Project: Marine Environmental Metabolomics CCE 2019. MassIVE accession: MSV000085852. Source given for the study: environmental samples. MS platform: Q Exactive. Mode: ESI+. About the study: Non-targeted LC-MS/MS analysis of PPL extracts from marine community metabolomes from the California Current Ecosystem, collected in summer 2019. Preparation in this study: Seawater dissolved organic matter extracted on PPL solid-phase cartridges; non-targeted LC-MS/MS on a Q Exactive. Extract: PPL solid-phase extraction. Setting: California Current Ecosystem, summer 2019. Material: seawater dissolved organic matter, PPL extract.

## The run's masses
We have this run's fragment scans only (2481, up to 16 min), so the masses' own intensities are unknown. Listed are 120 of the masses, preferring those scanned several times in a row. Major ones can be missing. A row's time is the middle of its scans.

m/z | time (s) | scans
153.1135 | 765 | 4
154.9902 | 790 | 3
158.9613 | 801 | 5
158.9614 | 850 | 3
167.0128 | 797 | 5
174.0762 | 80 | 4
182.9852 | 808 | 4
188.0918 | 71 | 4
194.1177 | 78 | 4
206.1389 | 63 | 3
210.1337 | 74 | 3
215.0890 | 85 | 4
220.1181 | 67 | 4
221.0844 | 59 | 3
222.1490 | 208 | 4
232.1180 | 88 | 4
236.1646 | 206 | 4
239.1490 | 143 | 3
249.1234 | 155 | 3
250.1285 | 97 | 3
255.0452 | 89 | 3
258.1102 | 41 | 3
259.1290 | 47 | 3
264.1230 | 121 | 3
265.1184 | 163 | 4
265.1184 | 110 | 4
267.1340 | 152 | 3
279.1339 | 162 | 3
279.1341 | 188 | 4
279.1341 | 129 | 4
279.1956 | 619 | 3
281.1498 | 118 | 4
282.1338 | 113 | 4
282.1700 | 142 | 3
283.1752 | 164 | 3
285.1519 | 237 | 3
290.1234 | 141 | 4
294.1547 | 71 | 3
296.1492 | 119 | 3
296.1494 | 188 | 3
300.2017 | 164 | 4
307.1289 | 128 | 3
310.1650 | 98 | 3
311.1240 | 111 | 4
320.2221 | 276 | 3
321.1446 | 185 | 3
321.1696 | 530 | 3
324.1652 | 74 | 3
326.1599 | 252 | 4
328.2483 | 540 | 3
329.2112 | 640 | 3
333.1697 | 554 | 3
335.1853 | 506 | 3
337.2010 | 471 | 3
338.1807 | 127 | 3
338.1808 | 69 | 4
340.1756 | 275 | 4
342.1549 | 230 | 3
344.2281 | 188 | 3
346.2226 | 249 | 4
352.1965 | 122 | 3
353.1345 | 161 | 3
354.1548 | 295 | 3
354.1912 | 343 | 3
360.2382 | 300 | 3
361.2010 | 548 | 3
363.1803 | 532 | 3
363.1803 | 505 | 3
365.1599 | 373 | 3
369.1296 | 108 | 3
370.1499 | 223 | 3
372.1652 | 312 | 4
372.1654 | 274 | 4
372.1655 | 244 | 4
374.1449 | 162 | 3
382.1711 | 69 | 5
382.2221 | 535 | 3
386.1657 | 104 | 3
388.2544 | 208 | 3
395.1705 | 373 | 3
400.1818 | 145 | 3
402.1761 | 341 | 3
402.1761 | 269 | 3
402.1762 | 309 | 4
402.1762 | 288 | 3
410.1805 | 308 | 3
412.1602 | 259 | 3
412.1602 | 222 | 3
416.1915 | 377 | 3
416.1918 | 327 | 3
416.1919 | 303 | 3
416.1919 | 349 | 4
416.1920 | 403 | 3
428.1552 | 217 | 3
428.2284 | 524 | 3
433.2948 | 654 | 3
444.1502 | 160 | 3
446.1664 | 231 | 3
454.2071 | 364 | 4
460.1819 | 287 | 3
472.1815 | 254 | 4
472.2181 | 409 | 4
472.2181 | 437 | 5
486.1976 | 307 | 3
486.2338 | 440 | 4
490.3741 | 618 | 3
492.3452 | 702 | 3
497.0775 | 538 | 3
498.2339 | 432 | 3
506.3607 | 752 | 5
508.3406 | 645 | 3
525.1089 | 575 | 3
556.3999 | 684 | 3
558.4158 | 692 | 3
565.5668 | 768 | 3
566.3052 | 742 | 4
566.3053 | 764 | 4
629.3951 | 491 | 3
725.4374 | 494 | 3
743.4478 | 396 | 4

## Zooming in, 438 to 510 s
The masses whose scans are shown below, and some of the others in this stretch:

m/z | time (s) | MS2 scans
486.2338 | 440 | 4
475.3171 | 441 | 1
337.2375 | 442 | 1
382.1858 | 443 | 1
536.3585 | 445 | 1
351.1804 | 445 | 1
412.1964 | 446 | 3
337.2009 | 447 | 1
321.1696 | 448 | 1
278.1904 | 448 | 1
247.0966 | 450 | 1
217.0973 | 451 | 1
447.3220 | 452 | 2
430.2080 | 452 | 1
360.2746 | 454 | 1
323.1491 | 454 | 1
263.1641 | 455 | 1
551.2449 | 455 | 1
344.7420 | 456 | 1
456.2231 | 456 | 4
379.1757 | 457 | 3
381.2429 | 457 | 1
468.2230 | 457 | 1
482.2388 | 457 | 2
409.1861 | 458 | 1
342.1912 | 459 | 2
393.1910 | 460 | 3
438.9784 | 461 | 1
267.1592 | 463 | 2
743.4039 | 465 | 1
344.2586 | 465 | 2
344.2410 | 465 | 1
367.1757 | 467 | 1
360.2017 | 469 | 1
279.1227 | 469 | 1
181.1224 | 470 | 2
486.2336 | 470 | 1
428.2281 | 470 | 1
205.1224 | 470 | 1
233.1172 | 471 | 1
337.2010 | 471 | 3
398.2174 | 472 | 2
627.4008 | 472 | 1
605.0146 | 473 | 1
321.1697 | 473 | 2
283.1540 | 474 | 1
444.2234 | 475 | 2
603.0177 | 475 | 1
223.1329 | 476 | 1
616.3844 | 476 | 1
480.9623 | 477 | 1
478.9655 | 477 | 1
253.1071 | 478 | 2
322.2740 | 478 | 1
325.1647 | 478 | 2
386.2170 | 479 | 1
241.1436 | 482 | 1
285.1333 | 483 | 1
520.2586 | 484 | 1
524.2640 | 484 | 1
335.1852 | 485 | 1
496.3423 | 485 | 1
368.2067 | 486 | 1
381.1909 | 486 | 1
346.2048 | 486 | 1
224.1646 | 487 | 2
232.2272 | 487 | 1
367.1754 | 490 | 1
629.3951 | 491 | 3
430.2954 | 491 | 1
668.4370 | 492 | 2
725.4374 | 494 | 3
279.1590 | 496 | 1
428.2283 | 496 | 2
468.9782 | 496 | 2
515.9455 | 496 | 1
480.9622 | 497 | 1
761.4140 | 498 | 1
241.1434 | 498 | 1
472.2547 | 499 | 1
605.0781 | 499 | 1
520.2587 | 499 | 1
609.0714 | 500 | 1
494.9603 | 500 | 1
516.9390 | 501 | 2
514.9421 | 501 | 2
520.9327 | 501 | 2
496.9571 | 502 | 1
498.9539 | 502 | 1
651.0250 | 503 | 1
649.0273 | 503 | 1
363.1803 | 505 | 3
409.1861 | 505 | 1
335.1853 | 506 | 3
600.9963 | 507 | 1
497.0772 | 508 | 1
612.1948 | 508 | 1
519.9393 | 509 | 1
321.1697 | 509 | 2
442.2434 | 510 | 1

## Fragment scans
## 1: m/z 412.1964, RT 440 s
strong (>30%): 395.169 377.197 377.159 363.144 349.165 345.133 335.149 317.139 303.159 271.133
C20H30NO8+; most likely C20H26O8 as [M+NH4]+. No structure assigned.
Peaks:
- 271.133: C17H19O3+
- 303.159: C18H23O4+ (C2H7NO4 lost)
- 317.139: C18H21O5+
- 335.149: C18H23O6+ (C2H7NO2 lost)
- 345.133: C19H21O6+
- 349.165: C19H25O6+ (CH5NO2 lost)
- 363.144: C19H23O7+

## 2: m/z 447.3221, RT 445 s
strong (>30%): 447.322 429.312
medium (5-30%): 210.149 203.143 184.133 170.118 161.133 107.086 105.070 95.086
Ion formula C26H43N2O4+; adduct and structure open.
Peaks:
- 95.086: C7H11+
- 105.070: C8H9+
- 107.086: C8H11+
- 161.133: C12H17+
- 170.118: C9H16NO2+
- 184.133: C10H18NO2+
- 203.143: C14H19O+
- 210.149: C12H20NO2+
- 429.312: C26H41N2O3+ (H2O lost)
- 447.322: C26H43N2O4+ precursor

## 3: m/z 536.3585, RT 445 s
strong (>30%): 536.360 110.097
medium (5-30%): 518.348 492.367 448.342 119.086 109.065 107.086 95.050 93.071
Ion formula C30H50NO7+; adduct and structure open.
Peaks:
- 93.071: C7H9+
- 95.050: C6H7O+
- 107.086: C8H11+
- 109.065: C7H9O+
- 110.097: C7H12N+
- 119.086: C9H11+
- 448.342: C27H46NO4+ (C3H4O3 lost)
- 518.348: C30H48NO6+ (H2O lost)
- 536.360: C30H50NO7+ precursor

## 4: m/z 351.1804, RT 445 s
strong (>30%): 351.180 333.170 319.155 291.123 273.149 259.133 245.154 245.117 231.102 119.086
Ion formula C19H27O6+; adduct and structure open.
Peaks:
- 119.086: C9H11+
- 231.102: C14H15O3+ (C5H12O3 lost)
- 245.154: C16H21O2+ (C3H6O4 lost)
- 259.133: C16H19O3+ (C3H8O3 lost)
- 273.149: C17H21O3+ (C2H6O3 lost)
- 291.123: C16H19O5+ (C3H8O lost)
- 319.155: C18H23O5+ (CH4O lost)
- 333.170: C19H25O5+ (H2O lost)
- 351.180: C19H27O6+ precursor

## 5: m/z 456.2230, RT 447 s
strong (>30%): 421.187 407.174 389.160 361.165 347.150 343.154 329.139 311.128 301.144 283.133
C22H34NO9+; most likely C22H30O9 as [M+NH4]+. No structure assigned.
Peaks:
- 311.128: C19H19O4+
- 329.139: C19H21O5+
- 343.154: C20H23O5+
- 347.150: C19H23O6+
- 361.165: C20H25O6+
- 389.160: C21H25O7+
- 421.187: C22H29O8+ (H2O + NH3 lost)

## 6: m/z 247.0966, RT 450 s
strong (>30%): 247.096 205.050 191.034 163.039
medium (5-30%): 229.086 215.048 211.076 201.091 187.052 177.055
Ion formula C14H15O4+; adduct and structure open.
Peaks:
- 163.039: C9H7O3+ (C5H8O lost)
- 177.055: C10H9O3+ (C4H6O lost)
- 191.034: C10H7O4+ (C4H8 lost)
- 201.091: C13H13O2+ (CH2O2 lost)
- 205.050: C11H9O4+ (C3H6 lost)
- 211.076: C14H11O2+ (2 H2O lost)
- 229.086: C14H13O3+ (H2O lost)
- 247.096: C14H15O4+ precursor

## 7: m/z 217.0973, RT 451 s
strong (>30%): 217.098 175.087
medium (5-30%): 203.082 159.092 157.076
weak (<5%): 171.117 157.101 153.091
C12H13N2O2+; most likely C12H12N2O2 as [M+H]+. No structure assigned. Class: Diazanaphthalenes.
Peaks:
- 157.076: C10H9N2+ (C2H4O2 lost)
- 159.092: C10H11N2+ (C2H2O2 lost)
- 175.087: C10H11N2O+ (C2H2O lost)
- 203.082: C11H11N2O2+ (CH2 lost)
- 217.098: C12H13N2O2+ precursor

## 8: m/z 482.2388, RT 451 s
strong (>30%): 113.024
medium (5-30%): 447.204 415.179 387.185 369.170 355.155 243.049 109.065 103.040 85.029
C24H36NO9+; most likely C24H32O9 as [M+NH4]+. No structure assigned.
Peaks:
- 85.029: C4H5O2+
- 103.040: C4H7O3+
- 109.065: C7H9O+
- 113.024: C5H5O3+
- 355.155: C21H23O5+
- 369.170: C22H25O5+
- 447.204: C24H31O8+ (H2O + NH3 lost)

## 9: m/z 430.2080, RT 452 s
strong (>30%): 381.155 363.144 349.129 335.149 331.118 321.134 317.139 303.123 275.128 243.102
C20H32NO9+; most likely C20H28O9 as [M+NH4]+. No structure assigned.
Peaks:
- 303.123: C17H19O5+
- 317.139: C18H21O5+
- 321.134: C17H21O6+
- 331.118: C18H19O6+
- 335.149: C18H23O6+
- 349.129: C18H21O7+
- 363.144: C19H23O7+
- 381.155: C19H25O8+

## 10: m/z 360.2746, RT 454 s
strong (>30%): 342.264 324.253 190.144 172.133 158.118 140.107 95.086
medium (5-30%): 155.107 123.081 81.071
C19H38NO5+; most likely C19H37NO5 as [M+H]+. No structure assigned.
Peaks:
- 81.071: C6H9+
- 95.086: C7H11+
- 123.081: C8H11O+
- 140.107: C8H14NO+
- 155.107: C9H15O2+
- 158.118: C8H16NO2+
- 172.133: C9H18NO2+ (C10H20O3 lost)
- 190.144: C9H20NO3+ (C10H18O2 lost)
- 342.264: C19H36NO4+ (H2O lost)

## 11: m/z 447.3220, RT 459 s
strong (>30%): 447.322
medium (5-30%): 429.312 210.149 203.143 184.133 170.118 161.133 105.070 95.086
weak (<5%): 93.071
Ion formula C26H43N2O4+; adduct and structure open.
Peaks:
- 93.071: C7H9+
- 95.086: C7H11+
- 105.070: C8H9+
- 161.133: C12H17+
- 170.118: C9H16NO2+
- 184.133: C10H18NO2+
- 203.143: C14H19O+
- 210.149: C12H20NO2+
- 429.312: C26H41N2O3+ (H2O lost)
- 447.322: C26H43N2O4+ precursor

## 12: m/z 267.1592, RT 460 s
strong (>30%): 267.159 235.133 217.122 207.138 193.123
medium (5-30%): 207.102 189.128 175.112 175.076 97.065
Level 3: related to the [M+H]+ ion of Methyl jasmonate, CCC=CCC1C(=O)CCC1CC(=O)OC, with +C2H2O (+42.0106 Da). Formula C15H22O4, [M+H]+. The scaffold is a hypothesis.
Peaks:
- 97.065: C6H9O+ (C9H14O3 lost)
- 175.112: C12H15O+ (C3H8O3 lost)
- 189.128: C13H17O+ (C2H6O3 lost)
- 193.123: C12H17O2+ (C3H6O2 lost)
- 207.102: C12H15O3+ (C3H8O lost)
- 207.138: C13H19O2+ (C2H4O2 lost)
- 217.122: C14H17O2+
- 235.133: C14H19O3+ (CH4O lost)
- 267.159: C15H23O4+ precursor

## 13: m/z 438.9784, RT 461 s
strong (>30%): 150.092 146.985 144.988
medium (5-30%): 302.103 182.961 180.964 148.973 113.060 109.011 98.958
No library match. Formula: undetermined. Fragments with one fitting formula: 150.092 C9H12NO+, 113.060 C6H9O2+.

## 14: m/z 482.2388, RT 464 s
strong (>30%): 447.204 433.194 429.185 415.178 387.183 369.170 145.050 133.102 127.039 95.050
C24H36NO9+; most likely C24H32O9 as [M+NH4]+. No structure assigned.
Peaks:
- 95.050: C6H7O+
- 127.039: C6H7O3+
- 133.102: C10H13+
- 145.050: C6H9O4+
- 369.170: C22H25O5+
- 447.204: C24H31O8+ (H2O + NH3 lost)

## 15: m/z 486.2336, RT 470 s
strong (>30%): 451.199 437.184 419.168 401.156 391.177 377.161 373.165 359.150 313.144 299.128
Ion formula C23H36NO10+; adduct and structure open.
Peaks:
- 359.150: C20H23O6+
- 373.165: C21H25O6+
- 377.161: C20H25O7+
- 391.177: C21H27O7+
- 451.199: C23H31O9+ (H2O + NH3 lost)

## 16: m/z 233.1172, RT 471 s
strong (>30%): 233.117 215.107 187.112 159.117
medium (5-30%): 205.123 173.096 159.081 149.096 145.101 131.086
Ion formula C14H17O3+; adduct and structure open.
Peaks:
- 131.086: C10H11+ (C4H6O3 lost)
- 145.101: C11H13+ (C3H4O3 lost)
- 149.096: C10H13O+ (C4H4O2 lost)
- 159.081: C11H11O+ (C3H6O2 lost)
- 159.117: C12H15+ (C2H2O3 lost)
- 173.096: C12H13O+ (C2H4O2 lost)
- 187.112: C13H15O+ (CH2O2 lost)
- 205.123: C13H17O2+ (CO lost)
- 215.107: C14H15O2+ (H2O lost)
- 233.117: C14H17O3+ precursor

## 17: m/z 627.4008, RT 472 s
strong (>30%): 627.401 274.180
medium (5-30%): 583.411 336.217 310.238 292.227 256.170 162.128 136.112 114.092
C36H55N2O7+; most likely C36H54N2O7 as [M+H]+. No structure assigned.
Peaks:
- 114.092: C6H12NO+
- 136.112: C9H14N+
- 162.128: C11H16N+
- 256.170: C17H22NO+
- 274.180: C17H24NO2+
- 292.227: C18H30NO2+
- 310.238: C18H32NO3+
- 336.217: C19H30NO4+
- 583.411: C35H55N2O5+ (CO2 lost)
- 627.401: C36H55N2O7+ precursor

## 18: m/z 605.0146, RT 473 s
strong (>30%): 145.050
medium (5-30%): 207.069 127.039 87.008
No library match. Formula: undetermined. Fragments with one fitting formula: 127.039 C6H7O3+, 87.008 C3H3O3+.

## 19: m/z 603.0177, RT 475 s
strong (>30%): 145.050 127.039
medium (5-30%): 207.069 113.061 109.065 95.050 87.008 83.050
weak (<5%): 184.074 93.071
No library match. Formula: undetermined. Fragments with one fitting formula: 127.039 C6H7O3+, 113.061 C6H9O2+, 109.065 C7H9O+, 95.050 C6H7O+, 87.008 C3H3O3+, 83.050 C5H7O+.

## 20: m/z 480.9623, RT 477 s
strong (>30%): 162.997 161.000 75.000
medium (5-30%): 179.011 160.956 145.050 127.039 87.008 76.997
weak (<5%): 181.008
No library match. Formula: undetermined. Fragments with one fitting formula: 127.039 C6H7O3+, 87.008 C3H3O3+.

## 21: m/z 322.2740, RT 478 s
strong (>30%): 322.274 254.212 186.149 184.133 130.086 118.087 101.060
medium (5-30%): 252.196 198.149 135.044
C20H36NO2+; most likely C20H35NO2 as [M+H]+. No structure assigned.
Peaks:
- 101.060: C5H9O2+
- 118.087: C5H12NO2+
- 130.086: C6H12NO2+ (C14H24 lost)
- 135.044: C8H7O2+
- 184.133: C10H18NO2+ (C10H18 lost)
- 186.149: C10H20NO2+ (C10H16 lost)
- 198.149: C11H20NO2+ (C9H16 lost)
- 252.196: C15H26NO2+ (C5H10 lost)
- 254.212: C15H28NO2+ (C5H8 lost)
- 322.274: C20H36NO2+ precursor

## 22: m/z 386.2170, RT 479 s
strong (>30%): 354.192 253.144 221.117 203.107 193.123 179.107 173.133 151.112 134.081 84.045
Ion formula C19H32NO7+; adduct and structure open.
Peaks:
- 84.045: C4H6NO+
- 134.081: C5H12NO3+
- 151.112: C10H15O+
- 173.133: C13H17+
- 179.107: C11H15O2+
- 193.123: C12H17O2+ (C7H15NO5 lost)
- 203.107: C13H15O2+
- 221.117: C13H17O3+ (C6H15NO4 lost)
- 253.144: C14H21O4+ (C5H11NO3 lost)
- 354.192: C18H28NO6+ (CH4O lost)

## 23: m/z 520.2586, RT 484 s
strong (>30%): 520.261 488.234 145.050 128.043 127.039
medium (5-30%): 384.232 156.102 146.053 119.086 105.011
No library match. Formula: undetermined. Precursor loses CH4O to 488.234. Fragments with one fitting formula: 127.039 C6H7O3+, 119.086 C9H11+.

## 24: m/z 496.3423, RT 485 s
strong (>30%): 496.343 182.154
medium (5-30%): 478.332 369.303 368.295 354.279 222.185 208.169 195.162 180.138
Ion formula C31H46NO4+; adduct and structure open.
Peaks:
- 180.138: C11H18NO+
- 182.154: C11H20NO+
- 208.169: C13H22NO+
- 222.185: C14H24NO+
- 354.279: C24H36NO+ (C7H10O3 lost)
- 368.295: C25H38NO+ (C6H8O3 lost)
- 369.303: C25H39NO+•
- 478.332: C31H44NO3+ (H2O lost)
- 496.343: C31H46NO4+ precursor

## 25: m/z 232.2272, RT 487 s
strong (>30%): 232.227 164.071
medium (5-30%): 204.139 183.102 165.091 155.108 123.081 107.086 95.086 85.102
Tentative composition C13H30NO2+.

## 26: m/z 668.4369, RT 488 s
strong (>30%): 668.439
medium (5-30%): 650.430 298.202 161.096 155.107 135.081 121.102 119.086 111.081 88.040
Ion formula C36H62NO10+; adduct and structure open.
Peaks:
- 88.040: C3H6NO2+
- 111.081: C7H11O+
- 119.086: C9H11+
- 121.102: C9H13+
- 135.081: C9H11O+
- 155.107: C9H15O2+
- 161.096: C11H13O+
- 298.202: C16H28NO4+
- 650.430: C36H60NO9+ (H2O lost)
- 668.439: C36H62NO10+ precursor

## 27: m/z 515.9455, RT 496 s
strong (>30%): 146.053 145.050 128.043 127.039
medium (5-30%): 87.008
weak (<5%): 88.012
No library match. Formula: undetermined. Fragments with one fitting formula: 127.039 C6H7O3+, 87.008 C3H3O3+.

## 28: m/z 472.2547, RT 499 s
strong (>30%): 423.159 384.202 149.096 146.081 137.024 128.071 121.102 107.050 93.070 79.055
Tentative composition C23H38NO9+. This ion alone may not settle the call.
Peaks:
- 79.055: C6H7+
- 93.070: C7H9+
- 107.050: C7H7O+
- 121.102: C9H13+
- 128.071: C6H10NO2+
- 137.024: C7H5O3+
- 146.081: C6H12NO3+
- 149.096: C10H13O+
- 384.202: C19H30NO7+ (C4H8O2 lost)

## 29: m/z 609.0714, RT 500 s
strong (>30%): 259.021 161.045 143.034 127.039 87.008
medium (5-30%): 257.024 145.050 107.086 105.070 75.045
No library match. Formula: undetermined. Fragments with one fitting formula: 127.039 C6H7O3+, 107.086 C8H11+, 105.070 C8H9+, 87.008 C3H3O3+, 75.045 C3H7O2+.

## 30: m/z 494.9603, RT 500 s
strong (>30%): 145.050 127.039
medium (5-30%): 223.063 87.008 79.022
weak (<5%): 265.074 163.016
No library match. Formula: undetermined. Fragments with one fitting formula: 127.039 C6H7O3+, 87.008 C3H3O3+.

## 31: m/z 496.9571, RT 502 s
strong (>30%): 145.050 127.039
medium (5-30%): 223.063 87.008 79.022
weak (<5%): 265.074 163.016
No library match. Formula: undetermined. Fragments with one fitting formula: 127.039 C6H7O3+, 87.008 C3H3O3+.

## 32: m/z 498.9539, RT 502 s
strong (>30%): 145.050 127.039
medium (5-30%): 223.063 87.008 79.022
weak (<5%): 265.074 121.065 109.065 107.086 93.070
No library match. Formula: undetermined. Fragments with one fitting formula: 127.039 C6H7O3+, 87.008 C3H3O3+.

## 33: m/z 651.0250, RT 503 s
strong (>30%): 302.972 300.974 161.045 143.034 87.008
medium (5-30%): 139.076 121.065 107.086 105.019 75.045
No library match. Formula: undetermined. Fragments with one fitting formula: 121.065 C8H9O+, 107.086 C8H11+, 105.019 C3H5O4+, 87.008 C3H3O3+, 75.045 C3H7O2+.

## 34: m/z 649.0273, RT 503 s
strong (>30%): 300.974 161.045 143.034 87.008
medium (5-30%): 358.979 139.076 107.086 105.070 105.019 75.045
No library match. Formula: undetermined. Fragments with one fitting formula: 107.086 C8H11+, 105.070 C8H9+, 105.019 C3H5O4+, 87.008 C3H3O3+, 75.045 C3H7O2+.

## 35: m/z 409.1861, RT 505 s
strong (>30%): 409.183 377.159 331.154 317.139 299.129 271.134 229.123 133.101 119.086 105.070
Tentative composition C21H29O8+.
Peaks:
- 105.070: C8H9+
- 119.086: C9H11+
- 133.101: C10H13+
- 229.123: C15H17O2+ (C6H12O6 lost)
- 271.134: C17H19O3+ (C4H10O5 lost)
- 299.129: C18H19O4+
- 317.139: C18H21O5+ (C3H8O3 lost)
- 331.154: C19H23O5+ (C2H6O3 lost)
- 409.183: C21H29O8+ precursor

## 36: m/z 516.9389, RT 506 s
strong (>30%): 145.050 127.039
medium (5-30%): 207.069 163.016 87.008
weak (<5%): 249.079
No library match. Formula: undetermined. Fragments with one fitting formula: 127.039 C6H7O3+, 87.008 C3H3O3+.

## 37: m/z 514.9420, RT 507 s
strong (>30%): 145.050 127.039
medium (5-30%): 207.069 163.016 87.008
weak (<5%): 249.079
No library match. Formula: undetermined. Fragments with one fitting formula: 127.039 C6H7O3+, 87.008 C3H3O3+.

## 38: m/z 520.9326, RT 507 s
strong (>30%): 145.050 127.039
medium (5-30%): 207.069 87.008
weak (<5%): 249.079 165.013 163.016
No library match. Formula: undetermined. Fragments with one fitting formula: 127.039 C6H7O3+, 87.008 C3H3O3+.

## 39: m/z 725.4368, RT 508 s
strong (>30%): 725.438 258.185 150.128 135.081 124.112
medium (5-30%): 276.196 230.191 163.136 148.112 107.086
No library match. Formula: undetermined. Fragments with one fitting formula: 150.128 C10H16N+, 135.081 C9H11O+, 124.112 C8H14N+, 107.086 C8H11+.

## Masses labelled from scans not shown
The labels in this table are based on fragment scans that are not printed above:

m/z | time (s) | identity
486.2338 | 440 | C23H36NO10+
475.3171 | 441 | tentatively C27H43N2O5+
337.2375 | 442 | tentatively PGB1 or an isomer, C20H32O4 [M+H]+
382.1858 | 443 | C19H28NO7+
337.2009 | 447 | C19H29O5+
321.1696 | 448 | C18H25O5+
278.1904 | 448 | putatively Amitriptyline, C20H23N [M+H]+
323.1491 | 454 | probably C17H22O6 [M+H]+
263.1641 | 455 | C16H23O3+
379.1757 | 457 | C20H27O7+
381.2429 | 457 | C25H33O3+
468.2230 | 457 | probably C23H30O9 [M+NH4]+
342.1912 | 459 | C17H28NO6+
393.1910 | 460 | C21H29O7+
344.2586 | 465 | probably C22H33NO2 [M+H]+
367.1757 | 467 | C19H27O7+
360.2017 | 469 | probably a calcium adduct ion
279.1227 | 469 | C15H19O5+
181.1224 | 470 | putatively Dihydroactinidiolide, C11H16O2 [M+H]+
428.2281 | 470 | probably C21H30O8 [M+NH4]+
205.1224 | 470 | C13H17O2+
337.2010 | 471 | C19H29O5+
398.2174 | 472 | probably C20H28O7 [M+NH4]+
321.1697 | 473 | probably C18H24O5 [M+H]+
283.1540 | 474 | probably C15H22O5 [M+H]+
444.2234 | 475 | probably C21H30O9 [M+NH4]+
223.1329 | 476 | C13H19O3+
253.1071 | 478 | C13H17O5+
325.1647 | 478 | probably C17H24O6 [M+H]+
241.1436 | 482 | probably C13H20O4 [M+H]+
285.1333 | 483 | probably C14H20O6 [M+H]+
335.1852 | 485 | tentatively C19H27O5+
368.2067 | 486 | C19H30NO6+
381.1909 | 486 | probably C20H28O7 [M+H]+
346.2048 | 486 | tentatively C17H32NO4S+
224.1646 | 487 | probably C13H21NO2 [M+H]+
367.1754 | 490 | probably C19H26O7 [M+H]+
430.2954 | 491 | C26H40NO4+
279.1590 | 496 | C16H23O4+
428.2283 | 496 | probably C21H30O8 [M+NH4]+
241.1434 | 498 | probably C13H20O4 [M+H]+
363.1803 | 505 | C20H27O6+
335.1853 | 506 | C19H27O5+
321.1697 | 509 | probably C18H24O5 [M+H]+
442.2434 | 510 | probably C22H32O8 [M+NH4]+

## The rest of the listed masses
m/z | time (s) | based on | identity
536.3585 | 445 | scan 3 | C30H50NO7+
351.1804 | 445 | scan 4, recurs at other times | C19H27O6+ (perhaps background, or a peak's tail)
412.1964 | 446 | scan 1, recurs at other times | probably C20H26O8 [M+NH4]+ (perhaps background, or a peak's tail)
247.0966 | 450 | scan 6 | C14H15O4+
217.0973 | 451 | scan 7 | probably C12H12N2O2 [M+H]+
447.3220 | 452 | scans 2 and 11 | C26H43N2O4+
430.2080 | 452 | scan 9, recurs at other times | probably C20H28O9 [M+NH4]+ (perhaps background, or a peak's tail)
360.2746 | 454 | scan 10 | probably C19H37NO5 [M+H]+
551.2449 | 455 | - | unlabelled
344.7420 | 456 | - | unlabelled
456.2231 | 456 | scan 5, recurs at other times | probably C22H30O9 [M+NH4]+ (perhaps background, or a peak's tail)
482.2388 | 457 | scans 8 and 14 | probably C24H32O9 [M+NH4]+
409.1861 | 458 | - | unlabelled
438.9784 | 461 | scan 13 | unlabelled
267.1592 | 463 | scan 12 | probably C15H22O4 [M+H]+
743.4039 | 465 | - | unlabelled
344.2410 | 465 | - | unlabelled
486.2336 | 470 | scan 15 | C23H36NO10+
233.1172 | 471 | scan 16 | C14H17O3+
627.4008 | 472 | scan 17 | probably C36H54N2O7 [M+H]+
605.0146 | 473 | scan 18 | unlabelled
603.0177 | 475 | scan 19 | unlabelled
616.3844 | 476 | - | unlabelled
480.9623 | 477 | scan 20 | unlabelled
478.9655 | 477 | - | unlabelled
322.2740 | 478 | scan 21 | probably C20H35NO2 [M+H]+
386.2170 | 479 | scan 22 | C19H32NO7+
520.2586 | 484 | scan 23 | unlabelled
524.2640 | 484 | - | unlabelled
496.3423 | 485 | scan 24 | C31H46NO4+
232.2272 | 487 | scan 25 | tentatively C13H30NO2+
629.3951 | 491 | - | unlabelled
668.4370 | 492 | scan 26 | C36H62NO10+
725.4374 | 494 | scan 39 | unlabelled
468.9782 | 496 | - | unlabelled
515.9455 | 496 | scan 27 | unlabelled
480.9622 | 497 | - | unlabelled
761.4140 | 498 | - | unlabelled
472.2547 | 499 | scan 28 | tentatively C23H38NO9+
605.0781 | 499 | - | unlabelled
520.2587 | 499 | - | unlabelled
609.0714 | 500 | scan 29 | unlabelled
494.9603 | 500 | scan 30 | unlabelled
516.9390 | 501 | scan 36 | unlabelled
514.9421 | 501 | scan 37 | unlabelled
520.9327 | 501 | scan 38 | unlabelled
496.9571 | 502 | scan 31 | unlabelled
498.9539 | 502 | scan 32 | unlabelled
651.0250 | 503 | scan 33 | unlabelled
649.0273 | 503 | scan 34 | unlabelled
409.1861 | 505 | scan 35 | tentatively C21H29O8+
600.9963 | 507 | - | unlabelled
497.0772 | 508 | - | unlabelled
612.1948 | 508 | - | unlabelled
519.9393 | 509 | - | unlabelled